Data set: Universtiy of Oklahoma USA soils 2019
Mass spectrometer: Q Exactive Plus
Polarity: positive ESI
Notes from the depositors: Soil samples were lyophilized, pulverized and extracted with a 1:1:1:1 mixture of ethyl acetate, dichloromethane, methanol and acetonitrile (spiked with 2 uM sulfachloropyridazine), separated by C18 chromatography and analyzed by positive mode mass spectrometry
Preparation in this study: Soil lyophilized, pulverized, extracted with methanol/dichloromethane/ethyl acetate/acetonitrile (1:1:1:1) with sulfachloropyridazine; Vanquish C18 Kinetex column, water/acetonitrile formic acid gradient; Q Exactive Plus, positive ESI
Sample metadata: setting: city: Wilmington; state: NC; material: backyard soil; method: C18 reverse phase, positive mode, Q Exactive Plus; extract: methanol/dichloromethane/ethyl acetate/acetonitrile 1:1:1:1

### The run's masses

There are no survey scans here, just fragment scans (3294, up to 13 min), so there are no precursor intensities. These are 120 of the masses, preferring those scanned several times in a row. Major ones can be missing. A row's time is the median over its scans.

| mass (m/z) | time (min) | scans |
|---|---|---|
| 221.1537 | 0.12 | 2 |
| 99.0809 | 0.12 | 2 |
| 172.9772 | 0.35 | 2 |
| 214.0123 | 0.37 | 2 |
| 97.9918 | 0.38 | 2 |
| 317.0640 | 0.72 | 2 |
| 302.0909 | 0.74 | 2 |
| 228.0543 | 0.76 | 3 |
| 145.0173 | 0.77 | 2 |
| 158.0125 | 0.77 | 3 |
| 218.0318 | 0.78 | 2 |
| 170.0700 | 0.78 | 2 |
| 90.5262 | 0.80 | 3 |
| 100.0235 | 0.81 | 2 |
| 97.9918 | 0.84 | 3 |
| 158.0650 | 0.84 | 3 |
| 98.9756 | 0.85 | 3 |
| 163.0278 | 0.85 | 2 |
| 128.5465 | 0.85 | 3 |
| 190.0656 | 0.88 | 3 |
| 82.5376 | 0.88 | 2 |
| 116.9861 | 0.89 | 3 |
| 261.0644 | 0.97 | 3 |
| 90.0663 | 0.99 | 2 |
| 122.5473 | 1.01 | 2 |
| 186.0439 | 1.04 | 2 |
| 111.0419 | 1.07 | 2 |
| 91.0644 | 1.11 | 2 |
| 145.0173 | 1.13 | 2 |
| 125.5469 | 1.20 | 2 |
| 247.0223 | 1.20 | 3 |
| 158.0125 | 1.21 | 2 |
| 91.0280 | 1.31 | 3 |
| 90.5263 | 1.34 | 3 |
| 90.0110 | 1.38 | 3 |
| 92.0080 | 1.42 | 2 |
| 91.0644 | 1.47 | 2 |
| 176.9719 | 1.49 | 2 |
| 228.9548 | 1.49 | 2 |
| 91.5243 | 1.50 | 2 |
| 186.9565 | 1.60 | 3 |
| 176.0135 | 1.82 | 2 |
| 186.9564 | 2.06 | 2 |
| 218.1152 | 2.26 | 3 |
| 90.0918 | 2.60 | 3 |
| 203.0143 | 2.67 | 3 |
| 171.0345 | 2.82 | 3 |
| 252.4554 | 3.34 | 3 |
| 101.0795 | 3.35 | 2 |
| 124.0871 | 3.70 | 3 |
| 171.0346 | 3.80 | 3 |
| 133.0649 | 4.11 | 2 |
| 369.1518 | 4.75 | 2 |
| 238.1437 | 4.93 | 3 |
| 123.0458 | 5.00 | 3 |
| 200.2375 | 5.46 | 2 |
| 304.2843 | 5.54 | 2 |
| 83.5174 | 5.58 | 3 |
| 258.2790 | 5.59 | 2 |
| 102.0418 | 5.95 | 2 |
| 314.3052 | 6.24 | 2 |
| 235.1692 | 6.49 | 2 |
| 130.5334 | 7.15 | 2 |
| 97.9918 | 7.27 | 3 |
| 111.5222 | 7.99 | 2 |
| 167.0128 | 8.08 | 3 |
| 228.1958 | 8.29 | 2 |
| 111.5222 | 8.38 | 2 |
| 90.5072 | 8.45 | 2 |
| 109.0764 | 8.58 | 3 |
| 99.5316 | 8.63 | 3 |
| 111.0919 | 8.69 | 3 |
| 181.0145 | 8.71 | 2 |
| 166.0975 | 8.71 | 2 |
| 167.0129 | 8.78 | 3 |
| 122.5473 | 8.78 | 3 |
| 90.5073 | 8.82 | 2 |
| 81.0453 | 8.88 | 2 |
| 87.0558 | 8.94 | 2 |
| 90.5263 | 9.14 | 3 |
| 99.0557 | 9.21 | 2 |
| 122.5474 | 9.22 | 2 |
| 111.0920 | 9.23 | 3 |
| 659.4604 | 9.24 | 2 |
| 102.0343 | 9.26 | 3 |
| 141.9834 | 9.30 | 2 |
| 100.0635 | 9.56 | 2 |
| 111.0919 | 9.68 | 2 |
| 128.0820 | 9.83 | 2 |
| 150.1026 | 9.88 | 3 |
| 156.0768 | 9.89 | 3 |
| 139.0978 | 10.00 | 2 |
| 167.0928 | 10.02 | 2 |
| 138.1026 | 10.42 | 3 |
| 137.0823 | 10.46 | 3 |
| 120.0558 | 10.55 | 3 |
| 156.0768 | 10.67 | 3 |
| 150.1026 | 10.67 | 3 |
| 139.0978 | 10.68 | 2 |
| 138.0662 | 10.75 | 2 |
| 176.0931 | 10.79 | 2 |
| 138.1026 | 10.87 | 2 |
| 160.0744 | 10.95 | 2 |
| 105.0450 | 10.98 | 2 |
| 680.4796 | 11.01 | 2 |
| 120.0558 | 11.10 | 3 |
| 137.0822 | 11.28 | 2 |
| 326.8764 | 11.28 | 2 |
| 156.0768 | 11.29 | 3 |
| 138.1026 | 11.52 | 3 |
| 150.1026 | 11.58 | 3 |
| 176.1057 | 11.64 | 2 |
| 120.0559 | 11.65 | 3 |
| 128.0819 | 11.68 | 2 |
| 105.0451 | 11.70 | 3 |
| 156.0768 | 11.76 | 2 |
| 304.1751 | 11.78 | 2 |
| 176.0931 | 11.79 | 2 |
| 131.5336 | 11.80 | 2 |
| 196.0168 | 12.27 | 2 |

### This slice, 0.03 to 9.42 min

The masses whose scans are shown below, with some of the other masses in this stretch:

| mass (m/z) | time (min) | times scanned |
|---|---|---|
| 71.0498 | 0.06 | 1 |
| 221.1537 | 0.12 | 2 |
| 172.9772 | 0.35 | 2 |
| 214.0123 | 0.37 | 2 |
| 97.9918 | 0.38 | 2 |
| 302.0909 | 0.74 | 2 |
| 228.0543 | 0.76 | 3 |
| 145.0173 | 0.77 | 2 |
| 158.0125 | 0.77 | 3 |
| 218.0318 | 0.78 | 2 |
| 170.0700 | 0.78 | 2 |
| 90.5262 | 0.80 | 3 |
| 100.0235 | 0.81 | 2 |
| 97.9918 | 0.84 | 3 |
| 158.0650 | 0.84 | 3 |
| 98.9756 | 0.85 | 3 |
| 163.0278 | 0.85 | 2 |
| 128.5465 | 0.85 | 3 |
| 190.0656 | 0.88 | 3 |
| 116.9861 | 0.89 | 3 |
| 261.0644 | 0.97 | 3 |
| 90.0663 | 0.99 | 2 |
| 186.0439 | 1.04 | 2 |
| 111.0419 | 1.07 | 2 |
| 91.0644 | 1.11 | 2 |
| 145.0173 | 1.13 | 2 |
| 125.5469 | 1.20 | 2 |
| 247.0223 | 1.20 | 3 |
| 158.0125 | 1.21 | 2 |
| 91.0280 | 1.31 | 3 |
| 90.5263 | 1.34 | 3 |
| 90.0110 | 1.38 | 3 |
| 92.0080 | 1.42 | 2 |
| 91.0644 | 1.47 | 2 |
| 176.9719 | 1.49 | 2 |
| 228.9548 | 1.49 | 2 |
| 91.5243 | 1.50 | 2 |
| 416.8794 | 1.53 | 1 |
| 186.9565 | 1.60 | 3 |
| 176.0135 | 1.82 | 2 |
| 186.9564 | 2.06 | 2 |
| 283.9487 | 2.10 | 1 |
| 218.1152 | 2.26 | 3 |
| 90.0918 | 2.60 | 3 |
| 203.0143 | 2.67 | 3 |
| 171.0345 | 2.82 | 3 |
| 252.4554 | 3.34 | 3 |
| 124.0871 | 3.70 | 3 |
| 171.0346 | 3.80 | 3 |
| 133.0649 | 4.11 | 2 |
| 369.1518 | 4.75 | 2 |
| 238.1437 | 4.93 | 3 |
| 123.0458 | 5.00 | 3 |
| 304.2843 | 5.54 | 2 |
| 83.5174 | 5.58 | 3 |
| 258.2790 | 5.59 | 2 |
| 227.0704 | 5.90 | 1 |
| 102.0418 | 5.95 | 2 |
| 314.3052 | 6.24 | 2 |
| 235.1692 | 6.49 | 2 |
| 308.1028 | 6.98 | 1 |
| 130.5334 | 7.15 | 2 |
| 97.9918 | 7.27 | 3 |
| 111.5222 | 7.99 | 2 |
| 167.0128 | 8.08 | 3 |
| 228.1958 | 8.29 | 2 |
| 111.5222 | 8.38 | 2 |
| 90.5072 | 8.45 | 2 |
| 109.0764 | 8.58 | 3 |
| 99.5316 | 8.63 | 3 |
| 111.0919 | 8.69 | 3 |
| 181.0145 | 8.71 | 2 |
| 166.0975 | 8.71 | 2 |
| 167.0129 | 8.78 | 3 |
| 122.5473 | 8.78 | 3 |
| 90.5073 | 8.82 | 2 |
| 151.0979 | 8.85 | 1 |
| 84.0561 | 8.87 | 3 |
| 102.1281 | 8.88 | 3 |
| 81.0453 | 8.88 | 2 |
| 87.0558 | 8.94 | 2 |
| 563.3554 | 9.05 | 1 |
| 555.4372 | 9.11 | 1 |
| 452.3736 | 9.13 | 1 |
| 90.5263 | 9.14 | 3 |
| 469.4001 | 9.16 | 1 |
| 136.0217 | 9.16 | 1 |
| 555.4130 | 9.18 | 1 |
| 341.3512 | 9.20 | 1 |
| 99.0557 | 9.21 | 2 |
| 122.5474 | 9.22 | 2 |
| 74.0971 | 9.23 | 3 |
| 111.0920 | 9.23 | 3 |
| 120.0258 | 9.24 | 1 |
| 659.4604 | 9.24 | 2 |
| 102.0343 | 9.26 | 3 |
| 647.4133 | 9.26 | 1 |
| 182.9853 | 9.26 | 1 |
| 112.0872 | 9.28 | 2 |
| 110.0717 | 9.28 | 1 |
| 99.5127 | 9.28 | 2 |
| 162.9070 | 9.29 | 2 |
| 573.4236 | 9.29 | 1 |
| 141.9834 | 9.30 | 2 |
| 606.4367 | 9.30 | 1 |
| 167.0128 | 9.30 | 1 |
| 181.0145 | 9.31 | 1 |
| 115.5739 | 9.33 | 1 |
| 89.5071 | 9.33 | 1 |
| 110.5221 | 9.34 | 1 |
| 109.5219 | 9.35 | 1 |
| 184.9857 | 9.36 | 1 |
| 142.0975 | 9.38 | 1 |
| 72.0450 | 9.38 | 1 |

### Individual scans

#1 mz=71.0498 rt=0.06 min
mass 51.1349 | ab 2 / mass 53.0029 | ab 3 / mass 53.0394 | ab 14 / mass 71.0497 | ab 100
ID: Likely formula C4H6O ([M+H]+, ion C4H7O+). This scan alone may not settle the call.
Assigned peaks: m/z 53.0394 C4H5+ (loss of H2O); m/z 71.0497 precursor
Possible structures for C4H6O [M+H]+ (probability): Methyl vinyl ketone, C=CC(C)=O, p=13%; Methacrolein, C=C(C)C=O, p=3%; Divinyl ether, C=COC=C, p=3%; something else, p=81%

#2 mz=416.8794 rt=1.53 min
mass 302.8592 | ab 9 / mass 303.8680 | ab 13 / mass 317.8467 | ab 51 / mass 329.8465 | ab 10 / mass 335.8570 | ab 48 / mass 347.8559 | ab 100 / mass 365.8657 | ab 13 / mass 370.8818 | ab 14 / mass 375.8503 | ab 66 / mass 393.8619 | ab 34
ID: Reads as inorganic or metal-containing ion.

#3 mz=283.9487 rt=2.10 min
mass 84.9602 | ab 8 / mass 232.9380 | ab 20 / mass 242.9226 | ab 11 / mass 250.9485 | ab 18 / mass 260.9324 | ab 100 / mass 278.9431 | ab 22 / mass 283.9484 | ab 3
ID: Reads as inorganic or metal-containing ion.

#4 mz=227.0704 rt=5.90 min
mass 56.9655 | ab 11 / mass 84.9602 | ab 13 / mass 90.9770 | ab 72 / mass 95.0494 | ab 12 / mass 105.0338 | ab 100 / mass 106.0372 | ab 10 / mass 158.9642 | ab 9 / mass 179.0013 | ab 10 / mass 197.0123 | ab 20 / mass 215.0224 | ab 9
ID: Tentatively Benzoyl benzoate, O=C(OC(=O)c1ccccc1)c1ccccc1 or a related isomer (C14H10O3, [M+H]+). Much of the strong signal is not assigned to this ion.

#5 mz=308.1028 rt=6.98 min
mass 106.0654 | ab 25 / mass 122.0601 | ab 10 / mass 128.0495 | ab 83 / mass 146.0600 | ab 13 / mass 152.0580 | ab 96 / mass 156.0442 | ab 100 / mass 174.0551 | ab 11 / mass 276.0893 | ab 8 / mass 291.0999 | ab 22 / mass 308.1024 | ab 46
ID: Likely Toluidine red, Cc1ccc(N=Nc2c(O)ccc3ccccc23)c([N+](=O)[O-])c1 (C17H13N3O3, [M+H]+). Class: Naphthalenes.
Assigned peaks: m/z 106.0654 C7H8N+; m/z 122.0601 C7H8NO+ (loss of C10H6N2O2); m/z 128.0495 C9H6N+ (loss of C8H8N2O3); m/z 146.0600 C9H8NO+ (loss of C8H6N2O2); m/z 152.0580 C7H8N2O2+•; m/z 156.0442 C10H6NO+ (loss of C7H8N2O2); m/z 174.0551 C10H8NO2+ (loss of C7H6N2O); m/z 291.0999 C17H13N3O2+•; m/z 308.1024 precursor
Possible structures for C17H13N3O3 [M+H]+ (probability): Toluidine red, Cc1ccc(N=Nc2c(O)ccc3ccccc23)c([N+](=O)[O-])c1, p=72%; 1-[(2-methyl-4-nitrophenyl)diazenyl]naphthalen-2-ol, Cc1cc([N+](=O)[O-])ccc1N=Nc1c(O)ccc2ccccc12, p=4%; 1-[(3-methyl-4-nitrophenyl)diazenyl]naphthalen-2-ol, Cc1cc(N=Nc2c(O)ccc3ccccc23)ccc1[N+](=O)[O-], p=4%; 1-[(4-methyl-3-nitrophenyl)diazenyl]naphthalen-2-ol, Cc1ccc(N=Nc2c(O)ccc3ccccc23)cc1[N+](=O)[O-], p=3%; something else, p=17%

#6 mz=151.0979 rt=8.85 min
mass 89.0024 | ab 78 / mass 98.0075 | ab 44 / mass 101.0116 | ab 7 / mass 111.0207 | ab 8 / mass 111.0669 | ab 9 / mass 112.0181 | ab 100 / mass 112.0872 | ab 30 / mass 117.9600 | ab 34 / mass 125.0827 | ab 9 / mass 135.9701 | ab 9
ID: Ion formula C7H11N4+; adduct and structure open. This scan alone may not settle the call. Much of the strong signal is not assigned to this ion.

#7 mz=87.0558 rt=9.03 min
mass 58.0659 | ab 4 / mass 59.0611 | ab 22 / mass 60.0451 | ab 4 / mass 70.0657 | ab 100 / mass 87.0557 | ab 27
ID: Best ion formula, uncertain: C3H7N2O+. This spectrum alone may not be enough to confirm it.

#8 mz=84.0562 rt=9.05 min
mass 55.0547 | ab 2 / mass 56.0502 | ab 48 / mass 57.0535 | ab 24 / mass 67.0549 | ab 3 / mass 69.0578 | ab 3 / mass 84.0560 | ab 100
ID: Low-mass fragments fit 67.0549 C5H7+, 56.0502 C3H6N+, 55.0547 C4H7+.

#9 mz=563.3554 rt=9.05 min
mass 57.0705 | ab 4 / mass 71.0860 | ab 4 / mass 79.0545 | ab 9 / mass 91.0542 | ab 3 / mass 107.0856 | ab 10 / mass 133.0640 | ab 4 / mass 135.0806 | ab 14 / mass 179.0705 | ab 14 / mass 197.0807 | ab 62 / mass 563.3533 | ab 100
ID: Formula candidates: C30H52NaO8+, score 0.13; C32H51O8+, score 0.11; C27H51N2O10+, score 0.10. Low-mass fragments fit 107.0856 C8H11+, 79.0545 C6H7+, 71.0860 C5H11+, 57.0705 C4H9+.

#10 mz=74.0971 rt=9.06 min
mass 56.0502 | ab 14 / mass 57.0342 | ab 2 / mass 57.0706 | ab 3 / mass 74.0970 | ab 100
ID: Ion formula C4H12N+; adduct and structure open.

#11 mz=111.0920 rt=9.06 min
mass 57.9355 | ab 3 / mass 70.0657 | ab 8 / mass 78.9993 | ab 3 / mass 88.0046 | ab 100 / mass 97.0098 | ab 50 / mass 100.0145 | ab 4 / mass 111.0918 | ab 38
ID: Ion formula C6H11N2+; adduct and structure open. This scan alone may not settle the call. Much of the strong signal is not assigned to this ion.

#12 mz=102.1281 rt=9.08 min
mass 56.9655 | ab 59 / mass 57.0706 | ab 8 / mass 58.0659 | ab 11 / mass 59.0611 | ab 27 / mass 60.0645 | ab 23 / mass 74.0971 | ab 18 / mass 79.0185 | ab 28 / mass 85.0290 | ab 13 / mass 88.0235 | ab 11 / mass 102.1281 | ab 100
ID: Best ion formula, uncertain: C6H16N+.

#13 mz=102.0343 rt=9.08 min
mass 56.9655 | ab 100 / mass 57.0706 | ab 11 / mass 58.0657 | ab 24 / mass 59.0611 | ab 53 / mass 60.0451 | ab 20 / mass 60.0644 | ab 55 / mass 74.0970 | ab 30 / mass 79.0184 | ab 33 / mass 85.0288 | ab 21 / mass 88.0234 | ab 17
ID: Unassigned.

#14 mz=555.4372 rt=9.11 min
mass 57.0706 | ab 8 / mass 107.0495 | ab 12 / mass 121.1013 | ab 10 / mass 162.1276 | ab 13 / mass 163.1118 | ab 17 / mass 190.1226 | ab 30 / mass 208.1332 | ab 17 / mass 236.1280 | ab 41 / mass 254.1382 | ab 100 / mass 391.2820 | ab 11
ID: Best ion formula, uncertain: C31H59N2O6+.
Assigned peaks: m/z 57.0706 C4H9+; m/z 107.0495 C7H7O+; m/z 121.1013 C9H13+; m/z 162.1276 C11H16N+; m/z 163.1118 C11H15O+; m/z 190.1226 C12H16NO+; m/z 208.1332 C12H18NO2+; m/z 236.1280 C13H18NO3+; m/z 254.1382 C13H20NO4+; m/z 391.2820 C19H39N2O6+ (loss of C12H20)

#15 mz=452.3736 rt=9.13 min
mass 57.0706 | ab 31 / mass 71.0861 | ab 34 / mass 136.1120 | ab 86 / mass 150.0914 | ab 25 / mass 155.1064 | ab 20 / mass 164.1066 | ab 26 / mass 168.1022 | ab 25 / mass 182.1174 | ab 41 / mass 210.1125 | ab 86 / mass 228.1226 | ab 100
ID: Best ion formula, uncertain: C27H50NO4+. Class: Fatty Acyls.
Assigned peaks: m/z 57.0706 C4H9+; m/z 71.0861 C5H11+; m/z 136.1120 C9H14N+; m/z 150.0914 C9H12NO+; m/z 155.1064 C9H15O2+; m/z 164.1066 C10H14NO+; m/z 168.1022 C9H14NO2+; m/z 182.1174 C10H16NO2+; m/z 210.1125 C11H16NO3+; m/z 228.1226 C11H18NO4+

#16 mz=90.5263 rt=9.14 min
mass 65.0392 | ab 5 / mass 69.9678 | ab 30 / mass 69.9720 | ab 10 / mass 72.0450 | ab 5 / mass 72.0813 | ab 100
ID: Unknown.

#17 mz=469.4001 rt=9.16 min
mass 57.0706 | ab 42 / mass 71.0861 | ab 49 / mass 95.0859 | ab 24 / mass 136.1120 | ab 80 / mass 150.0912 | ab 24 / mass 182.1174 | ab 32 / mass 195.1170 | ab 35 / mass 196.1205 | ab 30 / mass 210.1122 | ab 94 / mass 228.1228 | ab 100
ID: Best ion formula, uncertain: C27H53N2O4+.
Assigned peaks: m/z 57.0706 C4H9+; m/z 71.0861 C5H11+; m/z 95.0859 C7H11+; m/z 136.1120 C9H14N+; m/z 150.0912 C9H12NO+; m/z 182.1174 C10H16NO2+; m/z 195.1170 C15H15+; m/z 196.1205 C10H16N2O2+•; m/z 210.1122 C11H16NO3+; m/z 228.1228 C11H18NO4+

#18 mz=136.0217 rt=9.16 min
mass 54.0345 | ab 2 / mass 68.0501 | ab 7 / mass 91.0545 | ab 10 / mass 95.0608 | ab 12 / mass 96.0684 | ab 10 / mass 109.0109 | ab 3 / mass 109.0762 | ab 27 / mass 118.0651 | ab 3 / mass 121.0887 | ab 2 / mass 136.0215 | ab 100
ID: Best ion formula, uncertain: C7H6NS+. This spectrum alone may not be enough to confirm it.

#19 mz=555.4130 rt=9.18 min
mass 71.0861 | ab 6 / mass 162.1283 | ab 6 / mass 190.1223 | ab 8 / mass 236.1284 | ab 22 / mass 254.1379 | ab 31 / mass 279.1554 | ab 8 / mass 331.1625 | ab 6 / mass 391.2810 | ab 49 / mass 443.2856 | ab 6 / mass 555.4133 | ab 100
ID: Low-mass fragments fit 162.1283 C11H16N+, 71.0861 C5H11+.

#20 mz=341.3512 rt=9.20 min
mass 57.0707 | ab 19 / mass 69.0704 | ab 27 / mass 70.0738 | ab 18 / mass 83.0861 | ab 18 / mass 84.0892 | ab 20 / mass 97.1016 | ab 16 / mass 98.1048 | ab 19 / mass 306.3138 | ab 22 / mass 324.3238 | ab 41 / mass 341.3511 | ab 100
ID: Losses from the precursor: NH3 to 324.3238, H2O + NH3 to 306.3138. Low-mass fragments fit 97.1016 C7H13+, 83.0861 C6H11+, 69.0704 C5H9+, 57.0707 C4H9+.

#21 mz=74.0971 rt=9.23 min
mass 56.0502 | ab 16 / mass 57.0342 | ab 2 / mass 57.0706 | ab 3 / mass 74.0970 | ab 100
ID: Ion formula C4H12N+; adduct and structure open.

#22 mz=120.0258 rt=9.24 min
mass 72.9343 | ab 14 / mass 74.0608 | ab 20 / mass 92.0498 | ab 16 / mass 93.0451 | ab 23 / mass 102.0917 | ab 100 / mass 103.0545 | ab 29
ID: No annotation.

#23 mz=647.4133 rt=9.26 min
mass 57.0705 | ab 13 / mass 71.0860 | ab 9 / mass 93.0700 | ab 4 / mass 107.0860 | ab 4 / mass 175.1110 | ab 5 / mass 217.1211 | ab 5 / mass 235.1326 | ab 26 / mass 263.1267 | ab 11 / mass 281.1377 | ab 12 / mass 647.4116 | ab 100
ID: Best ion formula, uncertain: C35H60NaO9+. This scan alone may not settle the call.
Assigned peaks: m/z 57.0705 C4H9+; m/z 71.0860 C5H11+; m/z 93.0700 C7H9+; m/z 107.0860 C8H11+; m/z 217.1211 C12H18NaO2+; m/z 647.4116 precursor

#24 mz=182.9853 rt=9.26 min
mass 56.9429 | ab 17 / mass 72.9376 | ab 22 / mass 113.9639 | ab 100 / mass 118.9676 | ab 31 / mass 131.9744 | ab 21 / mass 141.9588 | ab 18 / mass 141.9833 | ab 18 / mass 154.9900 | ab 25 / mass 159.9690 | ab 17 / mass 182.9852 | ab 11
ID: Reads as iron adduct ion (FeC5H7N2O2+).

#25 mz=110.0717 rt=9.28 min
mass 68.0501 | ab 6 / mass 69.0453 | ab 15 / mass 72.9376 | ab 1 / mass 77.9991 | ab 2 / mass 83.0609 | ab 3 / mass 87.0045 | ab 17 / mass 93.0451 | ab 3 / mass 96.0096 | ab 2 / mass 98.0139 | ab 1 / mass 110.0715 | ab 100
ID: Best ion formula, uncertain: C5H8N3+.
Assigned peaks: m/z 68.0501 C4H6N+ (loss of CH2N2); m/z 69.0453 C3H5N2+ (loss of C2H3N); m/z 83.0609 C4H7N2+ (loss of HCN); m/z 93.0451 C5H5N2+ (loss of NH3); m/z 110.0715 precursor

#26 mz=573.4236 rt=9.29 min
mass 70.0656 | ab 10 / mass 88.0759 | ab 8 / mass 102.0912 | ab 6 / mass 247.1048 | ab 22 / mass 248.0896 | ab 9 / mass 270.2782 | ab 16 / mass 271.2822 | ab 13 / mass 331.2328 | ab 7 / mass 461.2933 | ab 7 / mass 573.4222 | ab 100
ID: Best ion formula, uncertain: C32H58N2NaO5+. This ion alone may not settle the call.
Assigned peaks: m/z 70.0656 C4H8N+; m/z 88.0759 C4H10NO+; m/z 102.0912 C5H12NO+; m/z 247.1048 C11H16N2NaO3+; m/z 248.0896 C11H15NNaO4+; m/z 270.2782 C17H36NO+; m/z 573.4222 precursor

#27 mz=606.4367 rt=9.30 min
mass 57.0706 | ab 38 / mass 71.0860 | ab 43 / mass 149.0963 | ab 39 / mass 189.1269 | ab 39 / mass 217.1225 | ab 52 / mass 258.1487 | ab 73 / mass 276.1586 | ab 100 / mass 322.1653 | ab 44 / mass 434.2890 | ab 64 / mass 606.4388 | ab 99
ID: Formula candidates: C35H60NO7+, score 0.59. Under C35H60NO7+: assigned product ions: 434.2890 C25H40NO5+, 322.1653 C17H24NO5+, 276.1586 C16H22NO3+, 258.1487 C16H20NO2+, 217.1225 C14H17O2+, 189.1269 C13H17O+, 149.0963 C10H13O+, 71.0860 C5H11+, 57.0706 C4H9+.

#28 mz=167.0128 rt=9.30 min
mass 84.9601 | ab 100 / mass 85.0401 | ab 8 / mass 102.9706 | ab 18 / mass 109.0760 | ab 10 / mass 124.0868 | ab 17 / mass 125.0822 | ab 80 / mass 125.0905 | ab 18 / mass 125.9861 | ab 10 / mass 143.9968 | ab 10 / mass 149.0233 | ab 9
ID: Reads as inorganic or metal-containing ion. This scan alone may not settle the call.

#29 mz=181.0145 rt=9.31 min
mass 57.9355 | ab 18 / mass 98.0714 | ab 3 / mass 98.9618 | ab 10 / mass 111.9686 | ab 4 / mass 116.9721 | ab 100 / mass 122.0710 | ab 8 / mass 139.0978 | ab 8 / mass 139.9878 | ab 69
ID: Reads as inorganic or metal-containing ion.

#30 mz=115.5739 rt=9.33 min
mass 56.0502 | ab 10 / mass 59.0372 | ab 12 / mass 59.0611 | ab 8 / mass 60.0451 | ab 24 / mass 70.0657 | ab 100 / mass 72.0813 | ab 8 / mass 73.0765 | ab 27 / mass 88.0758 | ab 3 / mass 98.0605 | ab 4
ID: Not annotated.

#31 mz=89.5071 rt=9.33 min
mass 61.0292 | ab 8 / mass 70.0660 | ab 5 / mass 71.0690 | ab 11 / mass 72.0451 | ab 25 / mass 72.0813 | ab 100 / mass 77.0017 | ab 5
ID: Unknown.

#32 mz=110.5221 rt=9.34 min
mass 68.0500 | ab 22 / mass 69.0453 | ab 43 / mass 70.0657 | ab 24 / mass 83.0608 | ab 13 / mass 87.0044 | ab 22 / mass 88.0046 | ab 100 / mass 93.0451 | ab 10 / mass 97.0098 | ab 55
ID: Unknown.

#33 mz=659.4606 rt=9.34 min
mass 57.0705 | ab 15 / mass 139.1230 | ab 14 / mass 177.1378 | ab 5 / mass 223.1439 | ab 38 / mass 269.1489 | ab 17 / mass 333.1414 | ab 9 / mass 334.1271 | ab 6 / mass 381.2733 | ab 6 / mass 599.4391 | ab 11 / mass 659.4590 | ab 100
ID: Best ion formula, uncertain: C36H64N2NaO7+.
Assigned peaks: m/z 57.0705 C4H9+; m/z 139.1230 C8H15N2+; m/z 599.4391 C34H60N2NaO5+ (loss of C2H4O2); m/z 659.4590 precursor

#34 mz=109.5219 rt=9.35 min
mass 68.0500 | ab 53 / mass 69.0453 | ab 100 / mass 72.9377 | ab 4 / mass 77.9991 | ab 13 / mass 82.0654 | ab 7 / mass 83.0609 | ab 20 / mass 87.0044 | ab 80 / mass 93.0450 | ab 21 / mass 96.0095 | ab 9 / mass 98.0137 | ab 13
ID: Unknown.

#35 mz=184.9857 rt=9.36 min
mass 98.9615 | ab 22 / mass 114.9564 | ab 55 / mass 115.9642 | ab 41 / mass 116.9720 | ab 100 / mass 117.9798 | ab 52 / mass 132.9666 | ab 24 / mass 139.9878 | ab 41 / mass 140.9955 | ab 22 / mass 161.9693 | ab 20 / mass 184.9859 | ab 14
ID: Reads as inorganic or metal-containing ion.

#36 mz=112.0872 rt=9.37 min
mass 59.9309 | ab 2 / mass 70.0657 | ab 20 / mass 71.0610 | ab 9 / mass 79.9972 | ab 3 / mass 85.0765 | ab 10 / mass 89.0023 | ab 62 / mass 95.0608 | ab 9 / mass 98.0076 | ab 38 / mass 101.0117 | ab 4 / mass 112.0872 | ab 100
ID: Likely formula C5H9N3 ([M+H]+, ion C5H10N3+).

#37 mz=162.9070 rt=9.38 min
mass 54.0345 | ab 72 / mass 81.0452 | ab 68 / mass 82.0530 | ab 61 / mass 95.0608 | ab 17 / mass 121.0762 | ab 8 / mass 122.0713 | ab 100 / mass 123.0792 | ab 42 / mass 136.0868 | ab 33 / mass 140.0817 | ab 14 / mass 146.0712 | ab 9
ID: Not annotated.

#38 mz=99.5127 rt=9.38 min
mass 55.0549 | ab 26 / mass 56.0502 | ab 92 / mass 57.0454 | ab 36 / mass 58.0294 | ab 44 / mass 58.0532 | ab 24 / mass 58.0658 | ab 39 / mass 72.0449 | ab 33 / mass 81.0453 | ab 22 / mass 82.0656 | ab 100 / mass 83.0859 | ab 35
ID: Unassigned.

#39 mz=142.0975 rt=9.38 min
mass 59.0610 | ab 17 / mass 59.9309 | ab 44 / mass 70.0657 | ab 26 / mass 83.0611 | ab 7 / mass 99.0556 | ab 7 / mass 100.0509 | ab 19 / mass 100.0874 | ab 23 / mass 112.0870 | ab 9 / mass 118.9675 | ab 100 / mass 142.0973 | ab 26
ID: Ion formula C6H12N3O+; adduct and structure open.

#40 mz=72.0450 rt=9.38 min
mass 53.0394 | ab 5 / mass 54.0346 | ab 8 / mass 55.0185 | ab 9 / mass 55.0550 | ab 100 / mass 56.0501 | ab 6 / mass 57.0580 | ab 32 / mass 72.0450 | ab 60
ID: Ion formula C3H6NO+; adduct and structure open. This ion alone may not settle the call.

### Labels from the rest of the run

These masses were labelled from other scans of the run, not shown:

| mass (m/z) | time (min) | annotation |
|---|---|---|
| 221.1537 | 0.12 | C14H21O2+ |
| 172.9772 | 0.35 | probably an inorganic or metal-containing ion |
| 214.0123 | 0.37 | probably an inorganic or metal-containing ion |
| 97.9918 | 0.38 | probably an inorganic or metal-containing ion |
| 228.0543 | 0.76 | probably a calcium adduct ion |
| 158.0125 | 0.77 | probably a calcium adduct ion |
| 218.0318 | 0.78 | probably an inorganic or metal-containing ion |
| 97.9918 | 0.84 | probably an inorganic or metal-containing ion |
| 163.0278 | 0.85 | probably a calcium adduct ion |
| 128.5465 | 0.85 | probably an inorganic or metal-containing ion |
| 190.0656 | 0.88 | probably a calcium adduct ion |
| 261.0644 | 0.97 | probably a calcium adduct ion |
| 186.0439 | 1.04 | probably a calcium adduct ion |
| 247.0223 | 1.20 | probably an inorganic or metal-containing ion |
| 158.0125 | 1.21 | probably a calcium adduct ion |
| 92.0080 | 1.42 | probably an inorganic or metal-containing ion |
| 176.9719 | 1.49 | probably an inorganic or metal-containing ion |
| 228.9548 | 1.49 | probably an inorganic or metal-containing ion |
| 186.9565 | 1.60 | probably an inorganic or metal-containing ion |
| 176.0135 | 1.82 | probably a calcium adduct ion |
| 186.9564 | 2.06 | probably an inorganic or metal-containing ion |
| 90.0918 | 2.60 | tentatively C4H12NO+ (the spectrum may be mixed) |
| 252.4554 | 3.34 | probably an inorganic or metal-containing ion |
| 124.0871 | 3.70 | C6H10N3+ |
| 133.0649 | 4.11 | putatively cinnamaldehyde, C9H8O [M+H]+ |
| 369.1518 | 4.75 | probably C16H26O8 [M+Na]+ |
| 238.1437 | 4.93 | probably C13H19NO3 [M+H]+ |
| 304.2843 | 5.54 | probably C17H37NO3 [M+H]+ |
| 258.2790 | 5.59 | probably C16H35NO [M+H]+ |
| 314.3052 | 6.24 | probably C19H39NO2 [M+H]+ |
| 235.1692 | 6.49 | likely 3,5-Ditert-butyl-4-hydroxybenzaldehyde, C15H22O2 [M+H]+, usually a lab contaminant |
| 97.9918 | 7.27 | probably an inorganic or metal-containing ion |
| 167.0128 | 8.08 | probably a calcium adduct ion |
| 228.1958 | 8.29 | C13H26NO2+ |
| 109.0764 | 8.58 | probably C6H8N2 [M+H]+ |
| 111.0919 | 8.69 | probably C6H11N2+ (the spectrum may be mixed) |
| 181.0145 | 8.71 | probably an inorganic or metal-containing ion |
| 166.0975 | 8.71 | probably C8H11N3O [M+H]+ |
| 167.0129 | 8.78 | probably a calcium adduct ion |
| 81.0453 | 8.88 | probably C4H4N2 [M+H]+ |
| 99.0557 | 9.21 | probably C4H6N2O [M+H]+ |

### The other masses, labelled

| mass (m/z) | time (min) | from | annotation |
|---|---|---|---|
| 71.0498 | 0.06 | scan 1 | probably C4H6O [M+H]+ |
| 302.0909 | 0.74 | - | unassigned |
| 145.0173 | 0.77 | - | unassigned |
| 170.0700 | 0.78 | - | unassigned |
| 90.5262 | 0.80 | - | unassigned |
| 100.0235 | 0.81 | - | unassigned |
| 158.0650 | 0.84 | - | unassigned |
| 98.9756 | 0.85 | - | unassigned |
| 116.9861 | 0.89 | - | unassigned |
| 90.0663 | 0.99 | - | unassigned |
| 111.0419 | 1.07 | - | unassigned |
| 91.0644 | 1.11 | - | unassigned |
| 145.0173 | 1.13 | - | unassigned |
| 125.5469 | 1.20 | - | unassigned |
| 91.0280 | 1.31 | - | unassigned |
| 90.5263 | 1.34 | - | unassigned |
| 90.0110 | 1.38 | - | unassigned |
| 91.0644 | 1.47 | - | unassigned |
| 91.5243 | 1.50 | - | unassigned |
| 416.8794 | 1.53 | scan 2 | probably an inorganic or metal-containing ion |
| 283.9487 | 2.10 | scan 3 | probably an inorganic or metal-containing ion |
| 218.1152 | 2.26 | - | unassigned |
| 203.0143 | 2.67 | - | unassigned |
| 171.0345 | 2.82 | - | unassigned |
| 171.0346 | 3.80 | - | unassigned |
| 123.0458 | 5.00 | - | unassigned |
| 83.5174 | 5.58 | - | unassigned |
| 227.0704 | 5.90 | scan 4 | tentatively Benzoyl benzoate or an isomer, C14H10O3 [M+H]+ (the spectrum may be mixed) |
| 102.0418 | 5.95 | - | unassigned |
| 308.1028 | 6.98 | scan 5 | likely Toluidine red, C17H13N3O3 [M+H]+ |
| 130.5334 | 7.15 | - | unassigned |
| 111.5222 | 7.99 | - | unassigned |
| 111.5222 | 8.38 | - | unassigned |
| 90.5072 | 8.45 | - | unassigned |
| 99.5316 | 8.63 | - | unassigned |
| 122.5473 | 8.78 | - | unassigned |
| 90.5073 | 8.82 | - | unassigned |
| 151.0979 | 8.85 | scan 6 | probably C7H11N4+ (the spectrum may be mixed) |
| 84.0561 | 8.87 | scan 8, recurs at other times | unassigned (perhaps background, or a peak's tail) |
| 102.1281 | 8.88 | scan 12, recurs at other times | tentatively C6H16N+ (perhaps background, or a peak's tail) |
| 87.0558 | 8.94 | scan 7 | tentatively C3H7N2O+ |
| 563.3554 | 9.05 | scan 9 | unassigned |
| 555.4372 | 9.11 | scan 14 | tentatively C31H59N2O6+ |
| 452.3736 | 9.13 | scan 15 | tentatively C27H50NO4+ |
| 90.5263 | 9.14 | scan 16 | unassigned |
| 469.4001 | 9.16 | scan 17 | tentatively C27H53N2O4+ |
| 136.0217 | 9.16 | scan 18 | tentatively C7H6NS+ |
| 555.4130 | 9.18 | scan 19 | unassigned |
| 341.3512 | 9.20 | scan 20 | unassigned |
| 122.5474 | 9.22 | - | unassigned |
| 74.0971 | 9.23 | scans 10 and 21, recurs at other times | probably C4H12N+ (perhaps background, or a peak's tail) |
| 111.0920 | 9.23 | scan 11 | probably C6H11N2+ (the spectrum may be mixed) |
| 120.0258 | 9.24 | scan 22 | unassigned |
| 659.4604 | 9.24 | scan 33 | tentatively C36H64N2NaO7+ |
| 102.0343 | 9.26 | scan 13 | unassigned |
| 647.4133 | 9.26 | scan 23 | tentatively C35H60NaO9+ |
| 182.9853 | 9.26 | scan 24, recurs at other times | probably an iron adduct ion (perhaps background, or a peak's tail) |
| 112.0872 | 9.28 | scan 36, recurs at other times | probably C5H9N3 [M+H]+ (perhaps background, or a peak's tail) |
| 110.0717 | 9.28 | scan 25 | tentatively C5H8N3+ |
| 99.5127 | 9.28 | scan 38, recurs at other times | unassigned (perhaps background, or a peak's tail) |
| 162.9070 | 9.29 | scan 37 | unassigned |
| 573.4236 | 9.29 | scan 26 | tentatively C32H58N2NaO5+ |
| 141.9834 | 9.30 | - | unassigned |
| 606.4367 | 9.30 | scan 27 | unassigned |
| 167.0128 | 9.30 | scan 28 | probably an inorganic or metal-containing ion |
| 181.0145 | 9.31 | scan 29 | probably an inorganic or metal-containing ion |
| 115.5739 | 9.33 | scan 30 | unassigned |
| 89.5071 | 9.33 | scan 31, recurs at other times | unassigned (perhaps background, or a peak's tail) |
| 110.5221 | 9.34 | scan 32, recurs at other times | unassigned (perhaps background, or a peak's tail) |
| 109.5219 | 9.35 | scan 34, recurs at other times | unassigned (perhaps background, or a peak's tail) |
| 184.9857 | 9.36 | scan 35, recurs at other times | probably an inorganic or metal-containing ion (perhaps background, or a peak's tail) |
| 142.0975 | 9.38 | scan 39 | probably C6H12N3O+ |
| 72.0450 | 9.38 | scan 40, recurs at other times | probably C3H6NO+ (perhaps background, or a peak's tail) |